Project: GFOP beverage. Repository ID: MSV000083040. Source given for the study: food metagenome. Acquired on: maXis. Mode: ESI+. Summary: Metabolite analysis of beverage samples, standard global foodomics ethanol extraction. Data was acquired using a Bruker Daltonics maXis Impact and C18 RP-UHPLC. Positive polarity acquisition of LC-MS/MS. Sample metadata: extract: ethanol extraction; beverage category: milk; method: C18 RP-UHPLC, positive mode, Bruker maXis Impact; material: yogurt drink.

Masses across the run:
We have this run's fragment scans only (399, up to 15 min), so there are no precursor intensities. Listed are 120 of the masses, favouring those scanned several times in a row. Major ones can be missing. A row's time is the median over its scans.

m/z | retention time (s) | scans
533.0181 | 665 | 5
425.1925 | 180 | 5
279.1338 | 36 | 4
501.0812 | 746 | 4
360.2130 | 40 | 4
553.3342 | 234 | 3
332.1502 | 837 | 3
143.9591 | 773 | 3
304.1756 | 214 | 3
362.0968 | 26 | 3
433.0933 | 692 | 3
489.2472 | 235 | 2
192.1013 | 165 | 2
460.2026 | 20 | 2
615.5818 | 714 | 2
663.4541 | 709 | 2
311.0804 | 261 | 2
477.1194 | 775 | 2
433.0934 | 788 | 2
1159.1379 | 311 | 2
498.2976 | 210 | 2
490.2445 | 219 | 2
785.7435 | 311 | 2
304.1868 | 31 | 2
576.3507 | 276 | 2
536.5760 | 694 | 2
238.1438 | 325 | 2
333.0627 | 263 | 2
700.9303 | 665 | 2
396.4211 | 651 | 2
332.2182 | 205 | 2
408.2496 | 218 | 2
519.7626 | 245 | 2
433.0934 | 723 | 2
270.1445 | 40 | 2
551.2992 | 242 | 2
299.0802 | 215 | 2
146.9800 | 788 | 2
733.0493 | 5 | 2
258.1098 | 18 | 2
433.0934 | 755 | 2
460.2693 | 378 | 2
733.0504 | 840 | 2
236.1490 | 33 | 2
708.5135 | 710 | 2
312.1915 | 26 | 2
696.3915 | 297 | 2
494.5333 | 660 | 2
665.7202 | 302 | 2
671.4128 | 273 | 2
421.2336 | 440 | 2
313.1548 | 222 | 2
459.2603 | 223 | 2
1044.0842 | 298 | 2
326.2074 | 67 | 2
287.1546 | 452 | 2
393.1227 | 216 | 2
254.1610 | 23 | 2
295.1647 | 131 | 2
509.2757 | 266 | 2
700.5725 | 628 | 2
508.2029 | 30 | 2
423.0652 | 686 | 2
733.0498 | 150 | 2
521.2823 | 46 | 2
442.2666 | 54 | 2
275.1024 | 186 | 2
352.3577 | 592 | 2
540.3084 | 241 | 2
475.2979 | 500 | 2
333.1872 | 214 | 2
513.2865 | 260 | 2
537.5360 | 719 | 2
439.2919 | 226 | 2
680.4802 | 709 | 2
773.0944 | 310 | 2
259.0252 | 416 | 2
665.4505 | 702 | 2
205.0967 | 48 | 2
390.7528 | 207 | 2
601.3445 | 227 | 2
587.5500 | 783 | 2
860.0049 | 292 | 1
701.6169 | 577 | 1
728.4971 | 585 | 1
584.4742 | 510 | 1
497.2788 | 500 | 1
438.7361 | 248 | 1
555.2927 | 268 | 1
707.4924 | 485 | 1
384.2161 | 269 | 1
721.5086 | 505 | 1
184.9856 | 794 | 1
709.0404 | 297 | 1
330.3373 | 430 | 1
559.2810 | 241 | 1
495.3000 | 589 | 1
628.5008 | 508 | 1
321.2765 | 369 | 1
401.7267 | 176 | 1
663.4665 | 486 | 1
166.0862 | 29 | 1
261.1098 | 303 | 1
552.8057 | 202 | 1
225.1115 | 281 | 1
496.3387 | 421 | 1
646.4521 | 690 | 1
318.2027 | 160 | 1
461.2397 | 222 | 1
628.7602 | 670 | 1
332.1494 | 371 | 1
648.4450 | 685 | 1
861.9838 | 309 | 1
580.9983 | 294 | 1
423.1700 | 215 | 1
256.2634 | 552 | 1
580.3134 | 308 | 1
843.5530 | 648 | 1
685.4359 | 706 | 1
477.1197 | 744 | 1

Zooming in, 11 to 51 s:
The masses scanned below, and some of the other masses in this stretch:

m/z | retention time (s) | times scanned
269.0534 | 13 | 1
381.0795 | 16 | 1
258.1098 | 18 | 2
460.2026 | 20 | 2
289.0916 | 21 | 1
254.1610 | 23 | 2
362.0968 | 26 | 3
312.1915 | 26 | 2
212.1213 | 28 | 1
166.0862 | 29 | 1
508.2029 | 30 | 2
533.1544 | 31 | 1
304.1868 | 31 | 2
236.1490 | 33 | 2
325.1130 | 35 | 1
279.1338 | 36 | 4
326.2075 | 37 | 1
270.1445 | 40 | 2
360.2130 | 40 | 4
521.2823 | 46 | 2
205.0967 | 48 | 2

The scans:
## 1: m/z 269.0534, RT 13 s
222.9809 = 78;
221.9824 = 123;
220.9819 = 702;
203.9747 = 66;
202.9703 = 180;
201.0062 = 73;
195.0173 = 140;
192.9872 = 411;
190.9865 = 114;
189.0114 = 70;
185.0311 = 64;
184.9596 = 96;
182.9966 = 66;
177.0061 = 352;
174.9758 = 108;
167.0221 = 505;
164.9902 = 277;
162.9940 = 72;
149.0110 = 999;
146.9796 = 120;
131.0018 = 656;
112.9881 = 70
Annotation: Likely calcium adduct ion: CaC8H16NO5Na+.

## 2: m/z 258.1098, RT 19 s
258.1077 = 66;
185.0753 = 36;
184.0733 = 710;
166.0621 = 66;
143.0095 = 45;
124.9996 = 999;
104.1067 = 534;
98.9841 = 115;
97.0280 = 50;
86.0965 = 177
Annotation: [M+H]+, C8H20NO6P, C[N+](C)(C)CCOP(=O)([O-])OCC(O)CO, Glycero-3-phosphocholine [level 2]. Belongs to Glycerophospholipids.
Annotated peaks: 258.1077 = C8H21NO6P+ (precursor) | 184.0733 = C5H15NO4P+ phosphocholine head group | 166.0621 = C5H13NO3P+ (*P(=O)([O-])OCC[N+](C)(C)C) | 124.9996 = C2H6O4P+ | 104.1067 = C5H14NO+ choline | 98.9841 = H4O4P+ | 86.0965 = C5H12N+

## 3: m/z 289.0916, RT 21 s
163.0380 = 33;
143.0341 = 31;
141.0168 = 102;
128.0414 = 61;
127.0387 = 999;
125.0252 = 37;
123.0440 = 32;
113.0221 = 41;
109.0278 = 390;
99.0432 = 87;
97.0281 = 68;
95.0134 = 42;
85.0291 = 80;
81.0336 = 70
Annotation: Ion formula C12H17O8+; adduct and structure open.
Annotated peaks: 127.0387 = C6H7O3+ | 113.0221 = C5H5O3+ | 109.0278 = C6H5O2+ | 99.0432 = C5H7O2+ | 97.0281 = C5H5O2+ | 95.0134 = C5H3O2+ | 85.0291 = C4H5O2+ | 81.0336 = C5H5O+

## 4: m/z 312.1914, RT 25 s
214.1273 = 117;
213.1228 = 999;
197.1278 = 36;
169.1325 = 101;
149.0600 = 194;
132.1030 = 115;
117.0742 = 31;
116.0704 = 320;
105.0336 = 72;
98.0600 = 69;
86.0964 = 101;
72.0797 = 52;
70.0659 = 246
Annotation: Tentative: Val-pro-pro (C15H25N3O4, [M+H]+), CC(C)C(N)C(=O)N1CCCC1C(=O)N1CCCC1C(=O)O, or a close isomer. Compound class: Organic Polymers / Polypeptides.
Annotated peaks: 213.1228 = C10H17N2O3+ | 197.1278 = C10H17N2O2+ | 169.1325 = C9H17N2O+ | 116.0704 = C5H10NO2+ | 72.0797 = C4H10N+ | 70.0659 = C4H8N+

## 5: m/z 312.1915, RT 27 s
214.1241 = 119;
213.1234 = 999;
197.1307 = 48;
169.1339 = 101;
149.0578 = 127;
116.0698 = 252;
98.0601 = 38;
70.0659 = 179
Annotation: Tentative: Val-pro-pro (C15H25N3O4, [M+H]+), CC(C)C(N)C(=O)N1CCCC1C(=O)N1CCCC1C(=O)O, or a close isomer. Class: Organic Polymers / Polypeptides.
Annotated peaks: 213.1234 = C10H17N2O3+ | 169.1339 = C9H17N2O+ | 116.0698 = C5H10NO2+ | 70.0659 = C4H8N+

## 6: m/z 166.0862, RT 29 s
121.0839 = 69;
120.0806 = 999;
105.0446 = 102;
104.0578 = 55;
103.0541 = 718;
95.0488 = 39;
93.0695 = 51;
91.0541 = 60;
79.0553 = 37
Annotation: Level 2: Phenylalanine | C9H11NO2 | [M+H]+ | C(N)(Cc1ccccc1)C(=O)O No standard was run, so an isomer is possible. Class: Organic acids and derivatives > Carboxylic acids and derivatives.
Annotated peaks: 120.0806 = C8H10N+ phenylalanine immonium | 103.0541 = C8H7+ | 95.0488 = C6H7O+ | 93.0695 = C7H9+ (*Cc1ccccc1) | 91.0541 = C7H7+ benzyl/tropylium

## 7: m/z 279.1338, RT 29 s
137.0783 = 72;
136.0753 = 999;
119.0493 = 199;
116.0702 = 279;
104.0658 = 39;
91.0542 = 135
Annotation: [M+H]+, C14H18N2O4, NC(Cc1ccc(O)cc1)C(=O)N1CCCC1C(=O)O, tyrosyl-proline [level 2]. (Carboxylic acids and derivatives).
Annotated peaks: 136.0753 = C8H10NO+ tyrosine immonium | 119.0493 = C8H7O+ | 116.0702 = C5H10NO2+ (*N1CCCC1C(=O)O) | 91.0542 = C7H7+ benzyl/tropylium

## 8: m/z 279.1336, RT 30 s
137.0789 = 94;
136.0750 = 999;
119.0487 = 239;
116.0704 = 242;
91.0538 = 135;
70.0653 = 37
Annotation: Putatively tyrosyl-proline (C14H18N2O4, [M+H]+): NC(Cc1ccc(O)cc1)C(=O)N1CCCC1C(=O)O. Class: Carboxylic acids and derivatives.
Annotated peaks: 136.0750 = C8H10NO+ tyrosine immonium | 119.0487 = C8H7O+ | 116.0704 = C5H10NO2+ (*N1CCCC1C(=O)O) | 91.0538 = C7H7+ benzyl/tropylium | 70.0653 = C4H8N+ pyrrolinium (proline/pyrrolidine immonium)

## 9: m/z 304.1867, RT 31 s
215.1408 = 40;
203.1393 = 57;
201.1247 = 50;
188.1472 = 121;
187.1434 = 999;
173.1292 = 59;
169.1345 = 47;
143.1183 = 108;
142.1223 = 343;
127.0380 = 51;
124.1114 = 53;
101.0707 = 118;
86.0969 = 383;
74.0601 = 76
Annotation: Likely formula C13H25N3O5 ([M+H]+, ion C13H26N3O5+).
Annotated peaks: 203.1393 = C9H19N2O3+ | 187.1434 = C9H19N2O2+ | 143.1183 = C7H15N2O+ | 142.1223 = C8H16NO+ | 127.0380 = C6H7O3+ | 124.1114 = C8H14N+ | 101.0707 = C4H9N2O+ | 86.0969 = C5H12N+ | 74.0601 = C3H8NO+
Ranked candidates for C13H25N3O5 [M+H]+: Thr-Ile-Ala, CCC(C)C(NC(=O)C(N)C(C)O)C(=O)NC(C)C(=O)O 0.15 | Thr-Leu-Ala, CC(C)CC(NC(=O)C(N)C(C)O)C(=O)NC(C)C(=O)O 0.08 | something else 0.77

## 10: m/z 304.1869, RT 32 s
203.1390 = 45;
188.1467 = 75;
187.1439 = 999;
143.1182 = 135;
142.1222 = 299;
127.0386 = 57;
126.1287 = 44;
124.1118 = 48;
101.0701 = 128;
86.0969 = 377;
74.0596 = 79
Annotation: Likely formula C13H25N3O5 ([M+H]+, ion C13H26N3O5+). Class: Polypeptides.
Annotated peaks: 203.1390 = C9H19N2O3+ | 187.1439 = C9H19N2O2+ | 143.1182 = C7H15N2O+ | 142.1222 = C8H16NO+ | 127.0386 = C6H7O3+ | 124.1118 = C8H14N+ | 101.0701 = C4H9N2O+ | 86.0969 = C5H12N+ | 74.0596 = C3H8NO+
Ranked candidates for C13H25N3O5 [M+H]+: Thr-Leu-Ala, CC(C)CC(NC(=O)C(N)C(C)O)C(=O)NC(C)C(=O)O 0.29 | Thr-Ile-Ala, CCC(C)C(NC(=O)C(N)C(C)O)C(=O)NC(C)C(=O)O 0.12 | something else 0.59

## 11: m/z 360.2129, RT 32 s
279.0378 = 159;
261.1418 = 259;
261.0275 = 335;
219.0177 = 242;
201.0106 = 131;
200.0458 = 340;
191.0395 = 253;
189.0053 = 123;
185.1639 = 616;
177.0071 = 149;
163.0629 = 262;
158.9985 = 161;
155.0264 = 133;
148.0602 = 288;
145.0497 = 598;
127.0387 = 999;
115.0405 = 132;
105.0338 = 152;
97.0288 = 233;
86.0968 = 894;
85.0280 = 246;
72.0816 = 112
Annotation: Tentative composition C16H30N3O6+.
Annotated peaks: 185.1639 = C10H21N2O+ | 163.0629 = C9H9NO2+• | 148.0602 = C5H10NO4+ | 145.0497 = C6H9O4+ | 127.0387 = C6H7O3+ | 115.0405 = C8H5N+• | 105.0338 = C7H5O+ | 97.0288 = C5H5O2+ | 86.0968 = C5H12N+ | 85.0280 = C4H5O2+
Ranked candidates for C16H29N3O6 [M+H]+: Leu-Val-Glu, CC(C)CC(N)C(=O)NC(C(=O)NC(CCC(=O)O)C(=O)O)C(C)C 0.10 | Val-Leu-Glu, CC(C)CC(NC(=O)C(N)C(C)C)C(=O)NC(CCC(=O)O)C(=O)O 0.07 | Ile-Val-Glu, CCC(C)C(N)C(=O)NC(C(=O)NC(CCC(=O)O)C(=O)O)C(C)C 0.07 | Val-Ile-Glu, CCC(C)C(NC(=O)C(N)C(C)C)C(=O)NC(CCC(=O)O)C(=O)O 0.03 | something else 0.73

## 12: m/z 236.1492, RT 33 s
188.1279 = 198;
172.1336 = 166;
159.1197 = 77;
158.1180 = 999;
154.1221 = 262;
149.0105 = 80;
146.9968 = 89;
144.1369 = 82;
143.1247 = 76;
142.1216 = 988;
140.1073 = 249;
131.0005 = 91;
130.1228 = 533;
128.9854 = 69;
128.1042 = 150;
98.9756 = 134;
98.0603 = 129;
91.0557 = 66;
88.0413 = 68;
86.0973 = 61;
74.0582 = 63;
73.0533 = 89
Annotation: Likely formula C10H21NO5 ([M+H]+, ion C10H22NO5+).
Annotated peaks: 188.1279 = C9H18NO3+ | 172.1336 = C9H18NO2+ | 158.1180 = C8H16NO2+ | 154.1221 = C9H16NO+ | 142.1216 = C8H16NO+ | 140.1073 = C8H14NO+ | 130.1228 = C7H16NO+ | 98.0603 = C5H8NO+
Ranked candidates for C10H21NO5 [M+H]+: CC(C)CC(NCC(O)C(O)CO)C(=O)O 0.25 | 2-(butylamino)-3,4,5,6-tetrahydroxyhexanal, CCCCNC(C=O)C(O)C(O)C(O)CO 0.16 | something else 0.59

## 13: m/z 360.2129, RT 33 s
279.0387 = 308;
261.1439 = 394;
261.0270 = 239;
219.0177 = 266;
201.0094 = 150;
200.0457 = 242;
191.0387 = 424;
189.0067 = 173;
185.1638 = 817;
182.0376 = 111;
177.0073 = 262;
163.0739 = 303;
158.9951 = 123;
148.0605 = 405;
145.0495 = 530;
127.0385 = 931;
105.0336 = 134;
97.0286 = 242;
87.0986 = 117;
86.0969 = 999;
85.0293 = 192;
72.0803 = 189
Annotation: Tentative composition C16H30N3O6+.
Annotated peaks: 261.1439 = C11H21N2O5+ | 185.1638 = C10H21N2O+ | 163.0739 = C8H9N3O+• | 148.0605 = C5H10NO4+ | 145.0495 = C6H9O4+ | 127.0385 = C6H7O3+ | 105.0336 = C7H5O+ | 97.0286 = C5H5O2+ | 86.0969 = C5H12N+ | 72.0803 = C4H10N+
Ranked candidates for C16H29N3O6 [M+H]+: Leu-Val-Glu, CC(C)CC(N)C(=O)NC(C(=O)NC(CCC(=O)O)C(=O)O)C(C)C 0.15 | Val-Leu-Glu, CC(C)CC(NC(=O)C(N)C(C)C)C(=O)NC(CCC(=O)O)C(=O)O 0.11 | Val-Ile-Glu, CCC(C)C(NC(=O)C(N)C(C)C)C(=O)NC(CCC(=O)O)C(=O)O 0.07 | Ile-Val-Glu, CCC(C)C(N)C(=O)NC(C(=O)NC(CCC(=O)O)C(=O)O)C(C)C 0.06 | something else 0.61

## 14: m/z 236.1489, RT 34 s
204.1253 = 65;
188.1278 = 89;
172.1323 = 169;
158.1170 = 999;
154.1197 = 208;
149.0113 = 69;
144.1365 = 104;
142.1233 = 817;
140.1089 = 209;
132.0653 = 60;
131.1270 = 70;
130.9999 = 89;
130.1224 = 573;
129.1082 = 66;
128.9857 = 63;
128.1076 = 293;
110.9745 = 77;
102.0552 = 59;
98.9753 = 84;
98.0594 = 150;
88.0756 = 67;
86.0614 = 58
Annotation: Likely formula C10H21NO5 ([M+H]+, ion C10H22NO5+).
Annotated peaks: 188.1278 = C9H18NO3+ | 172.1323 = C9H18NO2+ | 158.1170 = C8H16NO2+ | 132.0653 = C5H10NO3+ | 130.1224 = C7H16NO+ | 128.1076 = C7H14NO+ | 102.0552 = C4H8NO2+ | 98.0594 = C5H8NO+ | 88.0756 = C4H10NO+
Ranked candidates for C10H21NO5 [M+H]+: CC(C)CC(NCC(O)C(O)CO)C(=O)O 0.25 | 2-(butylamino)-3,4,5,6-tetrahydroxyhexanal, CCCCNC(C=O)C(O)C(O)C(O)CO 0.16 | something else 0.59

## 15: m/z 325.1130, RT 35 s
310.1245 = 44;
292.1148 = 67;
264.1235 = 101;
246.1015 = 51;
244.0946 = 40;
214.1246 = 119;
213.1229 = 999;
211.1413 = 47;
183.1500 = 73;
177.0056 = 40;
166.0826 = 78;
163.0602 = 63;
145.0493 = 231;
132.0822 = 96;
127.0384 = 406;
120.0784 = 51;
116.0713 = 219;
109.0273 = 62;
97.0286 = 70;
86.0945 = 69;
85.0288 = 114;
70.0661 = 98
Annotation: Ion formula C12H21O10+; adduct and structure open. Some main peaks are unassigned, so the spectrum may be mixed.

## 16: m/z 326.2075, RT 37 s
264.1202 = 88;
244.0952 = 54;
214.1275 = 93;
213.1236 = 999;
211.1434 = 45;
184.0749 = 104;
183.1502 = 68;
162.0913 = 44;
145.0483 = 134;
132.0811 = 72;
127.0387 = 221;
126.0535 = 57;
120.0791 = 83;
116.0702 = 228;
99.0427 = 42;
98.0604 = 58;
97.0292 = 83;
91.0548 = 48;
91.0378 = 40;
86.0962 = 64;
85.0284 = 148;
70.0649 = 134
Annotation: Small ions: 132.0811 C9H10N+, 116.0702 C5H10NO2+, 98.0604 C5H8NO+, 86.0962 C5H12N+, 85.0284 C4H5O2+, 70.0649 C4H8N+. Candidate ion formulas, none certain: C16H28N3O4+ 0.38. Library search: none. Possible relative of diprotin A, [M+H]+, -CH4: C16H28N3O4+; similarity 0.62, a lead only.

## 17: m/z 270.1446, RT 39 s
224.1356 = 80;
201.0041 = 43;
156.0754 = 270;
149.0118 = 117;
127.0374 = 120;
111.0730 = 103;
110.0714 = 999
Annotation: Likely formula C12H19N3O4 ([M+H]+, ion C12H20N3O4+). Class: Carboxylic acids and derivatives.
Annotated peaks: 156.0754 = C6H10N3O2+ | 127.0374 = C4H5N3O2+• | 110.0714 = C5H8N3+
Ranked candidates for C12H19N3O4 [M+H]+: O=C(CCCCCO)NC(Cc1cnc[nH]1)C(=O)O (in silico) 0.16 | something else 0.84

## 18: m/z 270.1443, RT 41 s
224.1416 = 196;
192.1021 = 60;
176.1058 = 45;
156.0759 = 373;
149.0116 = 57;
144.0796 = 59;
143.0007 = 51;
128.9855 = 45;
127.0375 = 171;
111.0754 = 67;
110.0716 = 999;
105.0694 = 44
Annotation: Likely formula C12H19N3O4 ([M+H]+, ion C12H20N3O4+). Class: Carboxylic acids and derivatives.
Annotated peaks: 192.1021 = C11H14NO2+ | 176.1058 = C11H14NO+ | 156.0759 = C6H10N3O2+ | 144.0796 = C10H10N+ | 127.0375 = C4H5N3O2+• | 110.0716 = C5H8N3+ | 105.0694 = C8H9+
Ranked candidates for C12H19N3O4 [M+H]+: O=C(CCCCCO)NC(Cc1cnc[nH]1)C(=O)O (in silico) 0.16 | something else 0.84

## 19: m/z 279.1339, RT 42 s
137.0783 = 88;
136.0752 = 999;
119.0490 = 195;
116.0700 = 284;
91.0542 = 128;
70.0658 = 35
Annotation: tyrosyl-proline, C14H18N2O4, [M+H]+, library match (level 2). SMILES NC(Cc1ccc(O)cc1)C(=O)N1CCCC1C(=O)O Isomers are not excluded. Belongs to Organic acids and derivatives / Carboxylic acids and derivatives.
Annotated peaks: 136.0752 = C8H10NO+ tyrosine immonium | 119.0490 = C8H7O+ | 116.0700 = C5H10NO2+ (*N1CCCC1C(=O)O) | 91.0542 = C7H7+ benzyl/tropylium | 70.0658 = C4H8N+ pyrrolinium (proline/pyrrolidine immonium)

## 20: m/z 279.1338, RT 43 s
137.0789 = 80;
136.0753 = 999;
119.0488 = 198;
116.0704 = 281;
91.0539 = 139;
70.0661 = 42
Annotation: Putatively tyrosyl-proline (C14H18N2O4, [M+H]+): c1cc(CC(N)C(=O)N2CCCC2C(=O)O)ccc1O. Compound class: Organic acids and derivatives > Carboxylic acids and derivatives.
Annotated peaks: 136.0753 = C8H10NO+ tyrosine immonium | 119.0488 = C8H7O+ | 116.0704 = C5H10NO2+ (*N1CCCC1C(=O)O) | 91.0539 = C7H7+ benzyl/tropylium

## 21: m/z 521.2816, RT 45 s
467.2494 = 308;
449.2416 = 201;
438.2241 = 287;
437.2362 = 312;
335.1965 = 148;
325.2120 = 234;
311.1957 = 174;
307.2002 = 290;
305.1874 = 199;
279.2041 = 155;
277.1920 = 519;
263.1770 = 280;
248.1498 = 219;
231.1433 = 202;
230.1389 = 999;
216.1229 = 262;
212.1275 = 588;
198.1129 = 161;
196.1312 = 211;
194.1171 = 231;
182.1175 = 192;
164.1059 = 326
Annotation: Likely formula C22H40N4O10 ([M+H]+, ion C22H41N4O10+). Class: Carboxylic acids and derivatives.
Annotated peaks: 467.2494 = C22H35N4O7+ | 438.2241 = C21H32N3O7+ | 325.2120 = C17H29N2O4+ | 311.1957 = C16H27N2O4+ | 307.2002 = C17H27N2O3+ | 277.1920 = C16H25N2O2+ | 248.1498 = C11H22NO5+ | 230.1389 = C11H20NO4+ | 216.1229 = C10H18NO4+ | 212.1275 = C11H18NO3+ | 198.1129 = C10H16NO3+ | 196.1312 = C9H16N4O+• | 194.1171 = C11H16NO2+ | 182.1175 = C10H16NO2+ | 164.1059 = C10H14NO+

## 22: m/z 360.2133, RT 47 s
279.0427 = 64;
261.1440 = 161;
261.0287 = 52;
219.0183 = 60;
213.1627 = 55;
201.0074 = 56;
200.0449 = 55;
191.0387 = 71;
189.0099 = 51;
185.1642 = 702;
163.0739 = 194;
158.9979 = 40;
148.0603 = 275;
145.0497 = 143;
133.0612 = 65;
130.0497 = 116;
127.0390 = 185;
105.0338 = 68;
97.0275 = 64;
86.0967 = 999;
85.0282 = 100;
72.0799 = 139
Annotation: Likely formula C16H29N3O6 ([M+H]+, ion C16H30N3O6+).
Annotated peaks: 261.1440 = C11H21N2O5+ | 185.1642 = C10H21N2O+ | 148.0603 = C5H10NO4+ | 145.0497 = C6H9O4+ | 133.0612 = C4H9N2O3+ | 130.0497 = C5H8NO3+ | 127.0390 = C6H7O3+ | 105.0338 = C7H5O+ | 97.0275 = C5H5O2+ | 86.0967 = C5H12N+ | 85.0282 = C4H5O2+ | 72.0799 = C4H10N+
Ranked candidates for C16H29N3O6 [M+H]+: Val-Leu-Glu, CC(C)CC(NC(=O)C(N)C(C)C)C(=O)NC(CCC(=O)O)C(=O)O 0.12 | something else 0.88

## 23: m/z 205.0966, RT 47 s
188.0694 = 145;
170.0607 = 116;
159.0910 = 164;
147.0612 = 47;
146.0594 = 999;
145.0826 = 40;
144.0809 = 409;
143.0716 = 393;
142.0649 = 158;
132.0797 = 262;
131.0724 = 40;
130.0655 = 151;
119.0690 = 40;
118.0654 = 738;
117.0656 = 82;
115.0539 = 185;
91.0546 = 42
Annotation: Tryptophan, C11H12N2O2, [M+H]+, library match (level 2). SMILES c1[nH]c2ccccc2c1CC(N)C(=O)O. (Organoheterocyclic compounds > Indoles and derivatives).
Annotated peaks: 188.0694 = C11H10NO2+ | 159.0910 = C10H11N2+ tryptophan immonium | 146.0594 = C9H8NO+ | 144.0809 = C10H10N+ | 143.0716 = C10H9N+• | 142.0649 = C10H8N+ | 132.0797 = C9H10N+ (*Cc1c[nH]c2ccccc12) | 130.0655 = C9H8N+ indolylmethyl (quinolinium) | 118.0654 = C8H8N+ (*c1c[nH]c2ccccc12) | 117.0656 = C4H9N2O2+ | 115.0539 = C9H7+ | 91.0546 = C7H7+

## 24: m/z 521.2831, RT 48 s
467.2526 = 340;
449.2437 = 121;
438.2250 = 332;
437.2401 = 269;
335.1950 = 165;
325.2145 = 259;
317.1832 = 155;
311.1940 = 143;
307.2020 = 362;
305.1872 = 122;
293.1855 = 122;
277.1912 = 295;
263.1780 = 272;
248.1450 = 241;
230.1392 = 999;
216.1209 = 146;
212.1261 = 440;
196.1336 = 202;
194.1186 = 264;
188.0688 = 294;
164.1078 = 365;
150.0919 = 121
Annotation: Likely formula C22H40N4O10 ([M+H]+, ion C22H41N4O10+). Class: Carboxylic acids and derivatives.
Annotated peaks: 438.2250 = C21H32N3O7+ | 437.2401 = C21H33N4O6+ | 325.2145 = C20H27N3O+• | 311.1940 = C16H27N2O4+ | 307.2020 = C17H27N2O3+ | 293.1855 = C16H25N2O3+ | 277.1912 = C16H25N2O2+ | 263.1780 = C20H23+ | 230.1392 = C11H20NO4+ | 212.1261 = C9H16N4O2+• | 196.1336 = C11H18NO2+ | 188.0688 = C9H8N4O+• | 150.0919 = C9H12NO+

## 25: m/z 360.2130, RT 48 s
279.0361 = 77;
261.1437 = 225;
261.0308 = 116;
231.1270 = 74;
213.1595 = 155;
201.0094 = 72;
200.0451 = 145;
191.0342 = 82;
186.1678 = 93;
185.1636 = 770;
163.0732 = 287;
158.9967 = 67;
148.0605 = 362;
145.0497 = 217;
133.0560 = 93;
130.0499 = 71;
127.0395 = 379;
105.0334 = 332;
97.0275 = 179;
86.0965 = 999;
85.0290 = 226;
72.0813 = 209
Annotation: Likely formula C16H29N3O6 ([M+H]+, ion C16H30N3O6+).
Annotated peaks: 261.1437 = C11H21N2O5+ | 213.1595 = C11H21N2O2+ | 191.0342 = C10H7O4+ | 185.1636 = C10H21N2O+ | 163.0732 = C8H9N3O+• | 148.0605 = C5H10NO4+ | 145.0497 = C6H9O4+ | 130.0499 = C5H8NO3+ | 127.0395 = C6H7O3+ | 105.0334 = C7H5O+ | 97.0275 = C5H5O2+ | 86.0965 = C5H12N+ | 85.0290 = C4H5O2+ | 72.0813 = C4H10N+
Ranked candidates for C16H29N3O6 [M+H]+: Leu-Val-Glu, CC(C)CC(N)C(=O)NC(C(=O)NC(CCC(=O)O)C(=O)O)C(C)C 0.07 | Ile-Val-Glu, CCC(C)C(N)C(=O)NC(C(=O)NC(CCC(=O)O)C(=O)O)C(C)C 0.04 | something else 0.89

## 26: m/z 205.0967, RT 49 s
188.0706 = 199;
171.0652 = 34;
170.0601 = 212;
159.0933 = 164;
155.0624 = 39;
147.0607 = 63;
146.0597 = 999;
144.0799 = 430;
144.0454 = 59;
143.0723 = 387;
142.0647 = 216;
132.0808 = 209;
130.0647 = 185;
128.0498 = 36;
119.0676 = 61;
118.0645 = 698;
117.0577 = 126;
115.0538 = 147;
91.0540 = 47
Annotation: [M+H]+, C11H12N2O2, NC(Cc1c[nH]c2ccccc12)C(=O)O, Tryptophan [level 2] Stereochemistry is not determined. Belongs to Indoles and derivatives.
Annotated peaks: 188.0706 = C11H10NO2+ | 170.0601 = C11H8NO+ | 146.0597 = C9H8NO+ | 144.0799 = C10H10N+ | 143.0723 = C10H9N+• | 142.0647 = C10H8N+ | 132.0808 = C9H10N+ (*Cc1c[nH]c2ccccc12) | 130.0647 = C9H8N+ indolylmethyl (quinolinium) | 118.0645 = C8H8N+ (*c1c[nH]c2ccccc12) | 117.0577 = C8H7N+• | 115.0538 = C9H7+ | 91.0540 = C7H7+

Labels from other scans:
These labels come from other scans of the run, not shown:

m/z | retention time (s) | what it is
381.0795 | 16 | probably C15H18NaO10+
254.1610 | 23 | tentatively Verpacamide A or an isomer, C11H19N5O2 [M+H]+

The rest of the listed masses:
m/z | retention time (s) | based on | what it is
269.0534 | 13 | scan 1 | probably a calcium adduct ion
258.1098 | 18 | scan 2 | putatively Glycero-3-phosphocholine, C8H20NO6P [M+H]+
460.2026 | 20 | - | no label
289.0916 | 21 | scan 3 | C12H17O8+
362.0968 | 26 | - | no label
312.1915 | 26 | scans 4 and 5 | tentatively Val-pro-pro or an isomer, C15H25N3O4 [M+H]+
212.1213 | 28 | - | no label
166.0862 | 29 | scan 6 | putatively Phenylalanine, C9H11NO2 [M+H]+
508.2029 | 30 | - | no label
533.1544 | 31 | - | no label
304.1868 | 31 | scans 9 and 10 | probably C13H25N3O5 [M+H]+
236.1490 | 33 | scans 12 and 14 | probably C10H21NO5 [M+H]+
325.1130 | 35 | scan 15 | probably C12H21O10+ (the spectrum may be mixed)
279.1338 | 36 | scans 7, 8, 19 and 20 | putatively tyrosyl-proline, C14H18N2O4 [M+H]+
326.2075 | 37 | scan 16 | no label
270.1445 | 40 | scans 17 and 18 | probably C12H19N3O4 [M+H]+
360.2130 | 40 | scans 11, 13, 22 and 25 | probably C16H29N3O6 [M+H]+
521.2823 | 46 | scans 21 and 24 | probably C22H40N4O10 [M+H]+
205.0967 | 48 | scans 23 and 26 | putatively Tryptophan, C11H12N2O2 [M+H]+